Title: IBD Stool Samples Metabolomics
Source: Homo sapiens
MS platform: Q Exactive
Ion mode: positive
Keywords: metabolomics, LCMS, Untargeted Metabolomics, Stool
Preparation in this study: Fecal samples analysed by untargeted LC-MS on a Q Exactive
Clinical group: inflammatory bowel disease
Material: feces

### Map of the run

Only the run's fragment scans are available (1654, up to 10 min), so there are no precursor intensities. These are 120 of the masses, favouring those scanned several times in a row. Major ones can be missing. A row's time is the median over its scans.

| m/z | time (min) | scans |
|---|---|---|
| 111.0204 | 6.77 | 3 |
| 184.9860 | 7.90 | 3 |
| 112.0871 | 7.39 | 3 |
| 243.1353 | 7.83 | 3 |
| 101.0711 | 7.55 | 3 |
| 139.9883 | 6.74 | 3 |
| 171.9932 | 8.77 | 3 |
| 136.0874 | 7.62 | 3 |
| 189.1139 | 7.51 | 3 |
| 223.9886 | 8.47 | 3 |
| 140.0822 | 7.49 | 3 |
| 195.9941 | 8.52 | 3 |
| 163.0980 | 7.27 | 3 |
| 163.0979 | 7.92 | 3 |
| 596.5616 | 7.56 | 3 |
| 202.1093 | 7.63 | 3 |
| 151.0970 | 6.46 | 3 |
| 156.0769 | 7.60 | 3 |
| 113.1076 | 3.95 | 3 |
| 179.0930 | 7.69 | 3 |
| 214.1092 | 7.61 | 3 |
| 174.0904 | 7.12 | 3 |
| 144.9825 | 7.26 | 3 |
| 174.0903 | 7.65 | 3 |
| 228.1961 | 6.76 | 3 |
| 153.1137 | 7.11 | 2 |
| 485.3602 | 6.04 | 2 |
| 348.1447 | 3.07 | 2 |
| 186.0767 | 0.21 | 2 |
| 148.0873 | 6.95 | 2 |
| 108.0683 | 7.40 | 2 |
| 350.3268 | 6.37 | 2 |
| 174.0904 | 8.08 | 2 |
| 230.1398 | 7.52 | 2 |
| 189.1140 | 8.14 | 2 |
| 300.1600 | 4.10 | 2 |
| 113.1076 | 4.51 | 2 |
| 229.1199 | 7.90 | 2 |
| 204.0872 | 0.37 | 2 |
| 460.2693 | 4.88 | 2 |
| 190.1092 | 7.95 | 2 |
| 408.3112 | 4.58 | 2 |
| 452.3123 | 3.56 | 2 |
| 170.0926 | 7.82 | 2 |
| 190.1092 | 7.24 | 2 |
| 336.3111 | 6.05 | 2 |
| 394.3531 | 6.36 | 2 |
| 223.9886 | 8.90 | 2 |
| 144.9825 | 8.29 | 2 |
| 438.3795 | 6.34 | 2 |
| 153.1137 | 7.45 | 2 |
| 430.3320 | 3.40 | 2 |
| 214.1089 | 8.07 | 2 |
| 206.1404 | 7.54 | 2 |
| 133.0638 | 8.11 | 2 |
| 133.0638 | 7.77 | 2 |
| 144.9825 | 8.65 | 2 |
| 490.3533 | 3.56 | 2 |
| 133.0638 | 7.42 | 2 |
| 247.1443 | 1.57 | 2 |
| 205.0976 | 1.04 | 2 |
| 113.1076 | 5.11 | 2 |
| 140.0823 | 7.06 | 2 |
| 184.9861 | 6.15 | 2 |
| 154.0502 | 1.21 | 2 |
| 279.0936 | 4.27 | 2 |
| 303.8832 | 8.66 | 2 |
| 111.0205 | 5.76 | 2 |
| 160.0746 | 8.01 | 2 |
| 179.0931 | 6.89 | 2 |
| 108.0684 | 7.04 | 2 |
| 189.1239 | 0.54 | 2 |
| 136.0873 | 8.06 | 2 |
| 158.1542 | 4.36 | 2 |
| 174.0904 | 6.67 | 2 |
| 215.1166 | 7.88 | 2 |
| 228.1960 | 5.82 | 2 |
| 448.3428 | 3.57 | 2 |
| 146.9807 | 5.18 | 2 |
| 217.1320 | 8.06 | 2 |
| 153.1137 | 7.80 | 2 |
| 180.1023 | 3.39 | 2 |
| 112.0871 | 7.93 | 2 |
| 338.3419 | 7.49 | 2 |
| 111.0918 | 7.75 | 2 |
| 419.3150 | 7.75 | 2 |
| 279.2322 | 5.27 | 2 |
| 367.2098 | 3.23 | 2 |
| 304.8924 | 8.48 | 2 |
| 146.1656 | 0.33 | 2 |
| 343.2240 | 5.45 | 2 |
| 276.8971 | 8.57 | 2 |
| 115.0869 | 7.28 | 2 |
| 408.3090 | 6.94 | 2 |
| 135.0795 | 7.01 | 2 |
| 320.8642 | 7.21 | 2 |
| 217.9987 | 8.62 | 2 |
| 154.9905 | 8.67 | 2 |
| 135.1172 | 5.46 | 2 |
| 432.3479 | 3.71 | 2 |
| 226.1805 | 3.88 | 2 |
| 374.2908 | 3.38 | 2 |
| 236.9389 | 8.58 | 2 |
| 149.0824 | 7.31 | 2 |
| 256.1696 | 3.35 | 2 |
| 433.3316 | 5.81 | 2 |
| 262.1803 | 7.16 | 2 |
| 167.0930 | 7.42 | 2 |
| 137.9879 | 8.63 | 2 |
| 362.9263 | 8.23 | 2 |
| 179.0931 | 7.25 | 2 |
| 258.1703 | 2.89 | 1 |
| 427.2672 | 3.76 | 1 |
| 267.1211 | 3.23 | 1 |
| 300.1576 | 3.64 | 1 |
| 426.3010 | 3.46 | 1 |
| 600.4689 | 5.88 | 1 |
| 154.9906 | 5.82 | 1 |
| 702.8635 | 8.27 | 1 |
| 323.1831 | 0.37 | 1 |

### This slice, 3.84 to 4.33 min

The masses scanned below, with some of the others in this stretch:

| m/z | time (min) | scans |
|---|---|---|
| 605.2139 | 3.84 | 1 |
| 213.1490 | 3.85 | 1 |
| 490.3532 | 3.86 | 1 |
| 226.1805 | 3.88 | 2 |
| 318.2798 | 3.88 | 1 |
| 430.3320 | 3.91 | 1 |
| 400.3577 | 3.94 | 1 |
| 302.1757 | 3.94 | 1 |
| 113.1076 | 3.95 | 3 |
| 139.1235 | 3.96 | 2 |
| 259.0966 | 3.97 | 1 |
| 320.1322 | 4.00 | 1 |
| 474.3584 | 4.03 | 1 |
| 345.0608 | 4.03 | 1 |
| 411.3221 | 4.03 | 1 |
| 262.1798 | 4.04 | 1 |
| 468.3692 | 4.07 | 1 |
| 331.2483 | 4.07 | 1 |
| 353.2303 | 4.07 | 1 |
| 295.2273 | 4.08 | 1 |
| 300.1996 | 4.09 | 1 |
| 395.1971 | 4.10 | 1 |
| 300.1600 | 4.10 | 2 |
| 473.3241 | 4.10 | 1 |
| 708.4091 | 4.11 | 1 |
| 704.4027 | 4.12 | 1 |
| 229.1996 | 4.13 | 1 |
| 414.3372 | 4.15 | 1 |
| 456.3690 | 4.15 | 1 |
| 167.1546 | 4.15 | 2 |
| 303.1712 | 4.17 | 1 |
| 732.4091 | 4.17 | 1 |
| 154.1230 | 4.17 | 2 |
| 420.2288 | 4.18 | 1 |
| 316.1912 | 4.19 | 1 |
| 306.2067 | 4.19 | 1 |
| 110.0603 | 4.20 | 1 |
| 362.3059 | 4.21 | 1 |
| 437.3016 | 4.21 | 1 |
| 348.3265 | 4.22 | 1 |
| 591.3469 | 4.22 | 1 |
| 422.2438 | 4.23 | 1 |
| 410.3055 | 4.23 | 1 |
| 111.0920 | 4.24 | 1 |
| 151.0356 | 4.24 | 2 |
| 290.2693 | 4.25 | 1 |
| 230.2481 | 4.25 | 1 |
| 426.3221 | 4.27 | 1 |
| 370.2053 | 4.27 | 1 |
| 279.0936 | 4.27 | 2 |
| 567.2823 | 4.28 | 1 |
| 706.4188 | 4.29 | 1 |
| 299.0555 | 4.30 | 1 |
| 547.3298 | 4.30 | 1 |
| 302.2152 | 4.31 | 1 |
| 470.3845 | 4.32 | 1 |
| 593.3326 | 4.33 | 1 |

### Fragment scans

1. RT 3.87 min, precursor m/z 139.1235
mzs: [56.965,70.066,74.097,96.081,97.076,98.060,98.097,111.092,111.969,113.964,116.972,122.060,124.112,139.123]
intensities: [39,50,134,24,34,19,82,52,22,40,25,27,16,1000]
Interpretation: Mass differences fit C2H4 to 111.092, C3H6 to 97.076. Ion formula probably C8H15N2+. This spectrum alone may not be enough to confirm it.

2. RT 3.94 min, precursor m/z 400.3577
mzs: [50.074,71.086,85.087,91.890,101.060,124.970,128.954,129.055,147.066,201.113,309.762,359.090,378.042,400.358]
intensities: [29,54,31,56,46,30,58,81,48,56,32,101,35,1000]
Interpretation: Low-mass fragments fit 147.066 C6H11O4+, 129.055 C6H9O3+, 101.060 C5H9O2+, 71.086 C5H11+.

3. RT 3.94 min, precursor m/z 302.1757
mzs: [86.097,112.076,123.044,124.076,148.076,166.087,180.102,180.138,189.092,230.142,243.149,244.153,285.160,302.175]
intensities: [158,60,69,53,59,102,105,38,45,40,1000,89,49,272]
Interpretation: Ion C18H24NO3+, likely [M+H]+ of C18H23NO3; structure open. Some main peaks are unassigned, so the spectrum may be mixed.

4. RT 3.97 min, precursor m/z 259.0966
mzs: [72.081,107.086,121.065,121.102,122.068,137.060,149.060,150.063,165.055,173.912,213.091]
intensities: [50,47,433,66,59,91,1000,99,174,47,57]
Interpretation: Fragments: 165.055 C9H9O3+, 149.060 C9H9O2+, 121.065 C8H9O+. Composition C15H15O4+; not identified further. Class: Stilbenes.

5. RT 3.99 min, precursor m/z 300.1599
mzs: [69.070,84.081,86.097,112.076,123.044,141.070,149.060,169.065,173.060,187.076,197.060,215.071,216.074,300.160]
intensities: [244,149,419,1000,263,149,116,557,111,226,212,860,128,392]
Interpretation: Tentatively O=C(C=CC=CC=Cc1ccc(O)c(O)c1)N1CCCCC1 (C18H21NO3, [M+H]+).
Chance of each structure for C18H21NO3 [M+H]+: 56% O=C(C=CC=CC=Cc1ccc(O)c(O)c1)N1CCCCC1; 44% not listed

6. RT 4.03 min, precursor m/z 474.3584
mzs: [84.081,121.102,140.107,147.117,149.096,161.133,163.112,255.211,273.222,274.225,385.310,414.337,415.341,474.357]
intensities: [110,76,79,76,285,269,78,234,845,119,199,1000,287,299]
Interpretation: Composition C29H48NO4+; not identified further. Class: Steroids and steroid derivatives.

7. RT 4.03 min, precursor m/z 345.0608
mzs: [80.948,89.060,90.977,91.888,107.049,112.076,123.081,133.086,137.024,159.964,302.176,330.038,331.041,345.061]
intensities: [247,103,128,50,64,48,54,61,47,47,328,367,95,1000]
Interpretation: Composition C17H13O8+; not identified further. This scan alone may not settle the call.

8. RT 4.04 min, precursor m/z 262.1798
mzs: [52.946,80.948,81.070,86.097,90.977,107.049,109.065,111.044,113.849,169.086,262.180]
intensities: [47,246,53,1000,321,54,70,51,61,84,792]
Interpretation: Assigned ions: 109.065 C7H9O+, 107.049 C7H7O+, 86.097 C5H12N+. Ion C16H24NO2+, likely [M+H]+ of C16H23NO2; structure open.
Chance of each structure for C16H23NO2 [M+H]+: 20% O=C(CCCCc1ccc(O)cc1)N1CCCCC1 (in silico); 80% not listed

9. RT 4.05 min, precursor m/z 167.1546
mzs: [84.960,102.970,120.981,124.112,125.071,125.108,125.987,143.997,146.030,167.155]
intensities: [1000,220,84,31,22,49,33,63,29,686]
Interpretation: Ion formula probably C10H19N2+. This spectrum alone may not be enough to confirm it. Some main peaks are unassigned, so the spectrum may be mixed.

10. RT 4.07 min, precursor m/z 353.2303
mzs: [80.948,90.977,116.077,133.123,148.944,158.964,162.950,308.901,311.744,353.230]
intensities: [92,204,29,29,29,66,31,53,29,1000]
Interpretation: Ion formula probably C18H34NaO5+. This scan alone may not settle the call.

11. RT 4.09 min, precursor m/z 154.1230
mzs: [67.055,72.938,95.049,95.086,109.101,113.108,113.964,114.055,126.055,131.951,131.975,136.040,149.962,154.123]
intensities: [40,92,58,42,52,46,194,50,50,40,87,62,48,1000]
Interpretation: Mass differences fit CH3NO to 109.101, C3H9N to 95.049. Ion formula probably C9H16NO+. This scan alone may not settle the call.

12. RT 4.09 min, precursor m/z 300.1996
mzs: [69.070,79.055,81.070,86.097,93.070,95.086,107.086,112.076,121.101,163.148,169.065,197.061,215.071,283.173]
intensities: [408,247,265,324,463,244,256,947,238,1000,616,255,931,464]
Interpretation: Mass differences fit NH3 to 283.173. Peaks explained: 283.173 C16H27O2S+, 163.148 C12H19+, 112.076 C6H10NO+, 93.070 C7H9+, 86.097 C5H12N+, 69.070 C5H9+. Ion formula probably C16H30NO2S+.

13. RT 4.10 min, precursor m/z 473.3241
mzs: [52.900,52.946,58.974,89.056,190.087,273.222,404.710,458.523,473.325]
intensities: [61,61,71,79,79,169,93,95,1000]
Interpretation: Composition C27H46NaO5+; not identified further. This ion alone may not settle the call.

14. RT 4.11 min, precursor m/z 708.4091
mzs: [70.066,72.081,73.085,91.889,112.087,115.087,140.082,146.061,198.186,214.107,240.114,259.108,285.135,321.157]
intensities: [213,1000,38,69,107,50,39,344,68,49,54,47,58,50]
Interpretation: Low-mass fragments fit 115.087 C5H11N2O+, 112.087 C5H10N3+, 72.081 C4H10N+, 70.066 C4H8N+. Commonly read as 70.066 (proline immonium), though other structures fit.

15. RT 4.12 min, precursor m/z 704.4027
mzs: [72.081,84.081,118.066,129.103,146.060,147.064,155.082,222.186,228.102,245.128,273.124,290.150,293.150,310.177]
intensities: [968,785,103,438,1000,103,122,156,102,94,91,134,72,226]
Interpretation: Ion formula probably C39H54N5O7+.

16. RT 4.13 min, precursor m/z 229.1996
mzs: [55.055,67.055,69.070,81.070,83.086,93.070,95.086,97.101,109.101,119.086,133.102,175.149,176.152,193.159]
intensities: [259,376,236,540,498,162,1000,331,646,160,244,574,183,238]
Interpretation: Composition C13H26NO2+; not identified further. The selected precursor is its M+1 isotope peak.

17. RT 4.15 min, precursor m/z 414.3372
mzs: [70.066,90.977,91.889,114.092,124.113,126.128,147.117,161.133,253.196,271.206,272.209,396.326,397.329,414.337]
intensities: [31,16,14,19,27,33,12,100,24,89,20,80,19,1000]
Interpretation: Mass differences fit H2O to 396.326. Tentatively Solasodine, CC1CCC2(NC1)OC1CC3C4CC=C5CC(O)CCC5(C)C4CCC3(C)C1C2C (C27H43NO2, [M+H]+). Class: Steroids and steroid derivatives.
Chance of each structure for C27H43NO2 [M+H]+: 57% Solasodine, CC1CCC2(NC1)OC1CC3C4CC=C5CC(O)CCC5(C)C4CCC3(C)C1C2C; 6% CC1CCC2(NC1)OC1CC3C4CCC5CCC=C(O)C5(C)C4CCC3(C)C1C2C; 37% not listed

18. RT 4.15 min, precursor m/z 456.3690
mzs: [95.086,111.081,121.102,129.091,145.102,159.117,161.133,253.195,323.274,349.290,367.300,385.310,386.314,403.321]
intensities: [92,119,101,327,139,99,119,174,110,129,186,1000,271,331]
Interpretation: [M+NH4]+ of C26H46O5; a weak lead is CC(O)C(O)CCC(C)C1CCC2C3C(O)CC4CC(O)CCC4(C)C3CC(O)C12C or something close to it. Class: Steroids and steroid derivatives.
Chance of each structure for C26H46O5 [M+NH4]+: 22% CC(O)C(O)CCC(C)C1CCC2C3C(O)CC4CC(O)CCC4(C)C3CC(O)C12C; 13% CC(CCC(O)CCO)C1CCC2C3C(O)CC4CC(O)CCC4(C)C3CC(O)C12C; 65% not listed

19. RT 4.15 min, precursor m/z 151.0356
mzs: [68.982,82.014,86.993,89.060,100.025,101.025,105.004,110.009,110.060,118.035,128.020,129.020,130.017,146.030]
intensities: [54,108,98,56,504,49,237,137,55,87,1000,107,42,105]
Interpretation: Reads as magnesium adduct ion (MgC5H7N2O2+).

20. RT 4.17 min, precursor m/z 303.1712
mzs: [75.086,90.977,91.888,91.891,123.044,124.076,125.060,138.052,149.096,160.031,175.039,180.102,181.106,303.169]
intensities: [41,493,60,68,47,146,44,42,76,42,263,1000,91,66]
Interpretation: Ion C17H23N2O3+, likely [M+H]+ of C17H22N2O3; structure open. This scan alone may not settle the call.
Chance of each structure for C17H22N2O3 [M+H]+: 23% CCC1=C(C)C(=O)NC1=Cc1[nH]c(C)c(CCC(=O)O)c1C; 77% not listed

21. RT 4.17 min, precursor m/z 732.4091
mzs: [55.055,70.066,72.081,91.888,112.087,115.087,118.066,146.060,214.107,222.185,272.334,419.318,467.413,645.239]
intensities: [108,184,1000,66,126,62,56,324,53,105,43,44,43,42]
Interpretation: Low-mass fragments fit 115.087 C5H11N2O+, 112.087 C5H10N3+, 72.081 C4H10N+, 70.066 C4H8N+, 55.055 C4H7+. Commonly read as 70.066 (proline immonium), though other structures fit.

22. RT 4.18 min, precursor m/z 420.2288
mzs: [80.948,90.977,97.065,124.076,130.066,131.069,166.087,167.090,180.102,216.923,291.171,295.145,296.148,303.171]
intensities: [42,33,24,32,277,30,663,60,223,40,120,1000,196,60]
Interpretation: Fragment formulas: 303.171 C17H23N2O3+, 295.145 C18H19N2O2+, 291.171 C16H23N2O3+, 180.102 C10H14NO2+, 166.087 C9H12NO2+, 130.066 C9H8N+. Ion formula probably C25H30N3O3+.

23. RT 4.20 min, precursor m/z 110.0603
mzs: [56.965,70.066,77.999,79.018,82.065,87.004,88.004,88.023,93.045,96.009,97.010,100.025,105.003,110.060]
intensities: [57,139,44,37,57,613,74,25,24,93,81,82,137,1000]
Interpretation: Ion formula probably C6H8NO+. Possibly formed in the source.

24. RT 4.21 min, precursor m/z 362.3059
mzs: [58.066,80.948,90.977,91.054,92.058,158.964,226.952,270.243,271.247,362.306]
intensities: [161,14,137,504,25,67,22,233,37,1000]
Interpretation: Fragment formulas: 270.243 C16H32NO2+, 91.054 C7H7+, 58.066 C3H8N+. [M]+ of C23H40NO2; probably C[N+](C)(CCCCCCCCCCCCCC(=O)O)Cc1ccccc1 or a near isomer. Class: Benzene and substituted derivatives.

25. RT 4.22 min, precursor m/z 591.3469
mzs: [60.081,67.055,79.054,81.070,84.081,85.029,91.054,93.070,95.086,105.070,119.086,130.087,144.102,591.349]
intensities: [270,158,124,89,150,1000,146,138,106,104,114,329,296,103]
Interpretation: Formula candidates: C32H51N2O6S+, score 0.60. Under C32H51N2O6S+: peaks explained: 130.087 C6H12NO2+, 85.029 C4H5O2+.

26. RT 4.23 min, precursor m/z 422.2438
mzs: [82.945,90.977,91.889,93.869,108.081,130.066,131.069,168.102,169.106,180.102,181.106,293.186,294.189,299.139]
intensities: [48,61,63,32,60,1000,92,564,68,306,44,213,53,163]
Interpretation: Ion C25H32N3O3+, likely [M+H]+ of C25H31N3O3; structure open.

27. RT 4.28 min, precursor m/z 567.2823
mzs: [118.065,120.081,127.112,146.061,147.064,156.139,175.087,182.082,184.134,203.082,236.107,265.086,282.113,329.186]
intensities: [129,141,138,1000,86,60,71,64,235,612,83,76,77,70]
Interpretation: Assigned product ions: 203.082 C11H11N2O2+, 184.134 C10H18NO2+, 146.061 C9H8NO+, 120.081 C8H10N+. Ion formula probably C30H39N4O7+.

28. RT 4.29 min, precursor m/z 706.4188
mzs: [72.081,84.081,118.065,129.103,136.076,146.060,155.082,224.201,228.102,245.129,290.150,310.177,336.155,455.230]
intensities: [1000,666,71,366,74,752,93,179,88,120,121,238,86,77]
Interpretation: Low-mass fragments fit 155.082 C7H11N2O2+, 136.076 C8H10NO+, 129.103 C6H13N2O+, 84.081 C5H10N+, 72.081 C4H10N+. Commonly read as 84.081 (lysine or pipecolate immonium), though other structures fit.

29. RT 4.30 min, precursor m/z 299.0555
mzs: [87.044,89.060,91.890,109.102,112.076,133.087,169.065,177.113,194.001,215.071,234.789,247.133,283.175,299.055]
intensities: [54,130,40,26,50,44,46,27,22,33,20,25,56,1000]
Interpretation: Low-mass fragments fit 133.087 C6H13O3+, 112.076 C6H10NO+, 89.060 C4H9O2+, 87.044 C4H7O2+. Commonly read as 133.087 (polyethylene glycol unit), 89.060 (polyethylene glycol unit), though other structures fit.

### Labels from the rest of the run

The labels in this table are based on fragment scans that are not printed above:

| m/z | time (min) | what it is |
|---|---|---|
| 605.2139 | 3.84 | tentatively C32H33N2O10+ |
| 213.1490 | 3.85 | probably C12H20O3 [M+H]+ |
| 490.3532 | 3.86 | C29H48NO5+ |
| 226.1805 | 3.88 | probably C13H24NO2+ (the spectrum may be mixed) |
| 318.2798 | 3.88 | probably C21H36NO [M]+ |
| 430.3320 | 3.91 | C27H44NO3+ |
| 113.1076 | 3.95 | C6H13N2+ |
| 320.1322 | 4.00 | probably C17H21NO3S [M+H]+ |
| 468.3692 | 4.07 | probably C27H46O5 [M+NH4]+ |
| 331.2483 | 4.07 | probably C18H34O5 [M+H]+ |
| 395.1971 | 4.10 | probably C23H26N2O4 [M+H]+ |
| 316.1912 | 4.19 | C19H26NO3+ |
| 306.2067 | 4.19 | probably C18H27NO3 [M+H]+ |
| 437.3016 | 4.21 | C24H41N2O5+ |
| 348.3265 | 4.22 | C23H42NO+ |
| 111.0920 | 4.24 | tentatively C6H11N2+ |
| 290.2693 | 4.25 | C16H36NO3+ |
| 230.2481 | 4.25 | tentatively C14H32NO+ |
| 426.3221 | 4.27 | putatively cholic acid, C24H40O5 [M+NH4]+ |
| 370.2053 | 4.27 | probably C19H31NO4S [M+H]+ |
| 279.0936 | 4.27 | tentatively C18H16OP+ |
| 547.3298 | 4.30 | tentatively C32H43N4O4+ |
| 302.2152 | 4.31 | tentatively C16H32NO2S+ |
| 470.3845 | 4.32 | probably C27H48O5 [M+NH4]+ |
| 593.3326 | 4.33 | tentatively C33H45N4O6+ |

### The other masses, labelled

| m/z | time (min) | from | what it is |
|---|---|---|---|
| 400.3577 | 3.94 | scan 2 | unknown |
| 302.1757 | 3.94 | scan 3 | probably C18H23NO3 [M+H]+ (the spectrum may be mixed) |
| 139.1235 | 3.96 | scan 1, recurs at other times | tentatively C8H15N2+ (perhaps background, or a peak's tail) |
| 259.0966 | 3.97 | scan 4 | C15H15O4+ |
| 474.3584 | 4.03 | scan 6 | C29H48NO4+ |
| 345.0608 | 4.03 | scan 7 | probably C17H13O8+ |
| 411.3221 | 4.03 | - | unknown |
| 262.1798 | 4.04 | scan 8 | probably C16H23NO2 [M+H]+ |
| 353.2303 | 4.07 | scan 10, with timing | probably [M+Na]+ of the molecule that gives 331.2483 (C18H34O5) |
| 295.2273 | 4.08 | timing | probably [M+H-2H2O]+ of the molecule that gives 331.2483 (C18H34O5) |
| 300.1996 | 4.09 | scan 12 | tentatively C16H30NO2S+ |
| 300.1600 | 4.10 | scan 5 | tentatively O=C(C=CC=CC=Cc1ccc(O)c(O)c1)N1CCCCC1, C18H21NO3 [M+H]+ |
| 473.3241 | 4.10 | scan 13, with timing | probably [M+Na]+ of the molecule that gives 468.3692 (C27H46O5) |
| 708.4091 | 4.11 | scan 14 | unknown |
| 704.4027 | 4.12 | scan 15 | tentatively C39H54N5O7+ |
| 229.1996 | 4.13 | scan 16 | perhaps an isotope peak of C13H26NO2+ |
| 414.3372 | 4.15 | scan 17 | tentatively Solasodine, C27H43NO2 [M+H]+ |
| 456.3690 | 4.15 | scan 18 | tentatively CC(O)C(O)CCC(C)C1CCC2C3C(O)CC4CC(O)CCC4(C)C3CC(O)C12C or an isomer, C26H46O5 [M+NH4]+ |
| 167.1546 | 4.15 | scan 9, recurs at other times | tentatively C10H19N2+ (the spectrum may be mixed) (perhaps background, or a peak's tail) |
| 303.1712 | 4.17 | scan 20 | probably C17H22N2O3 [M+H]+ |
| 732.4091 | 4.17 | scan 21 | unknown |
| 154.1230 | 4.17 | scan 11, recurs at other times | tentatively C9H16NO+ (perhaps background, or a peak's tail) |
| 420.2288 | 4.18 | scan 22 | tentatively C25H30N3O3+ |
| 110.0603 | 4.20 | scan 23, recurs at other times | tentatively C6H8NO+ (perhaps background, or a peak's tail) |
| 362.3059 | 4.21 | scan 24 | likely C[N+](C)(CCCCCCCCCCCCCC(=O)O)Cc1ccccc1 or an isomer, C23H40NO2 [M]+ |
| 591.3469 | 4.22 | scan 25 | unknown |
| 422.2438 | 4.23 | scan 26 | probably C25H31N3O3 [M+H]+ |
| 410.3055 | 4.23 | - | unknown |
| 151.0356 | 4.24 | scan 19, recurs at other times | probably a magnesium adduct ion (perhaps background, or a peak's tail) |
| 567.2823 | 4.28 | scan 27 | tentatively C30H39N4O7+ |
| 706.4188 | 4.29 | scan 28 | unknown |
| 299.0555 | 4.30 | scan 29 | unknown |

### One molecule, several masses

- At 4.07 min, 2 masses probably come from one molecule, C27H46O5: 468.3692 [M+NH4]+ and 473.3241 [M+Na]+.
- At 4.07 min, 3 masses probably come from one molecule, C18H34O5: 331.2483 [M+H]+, 353.2303 [M+Na]+ and 295.2273 [M+H-2H2O]+.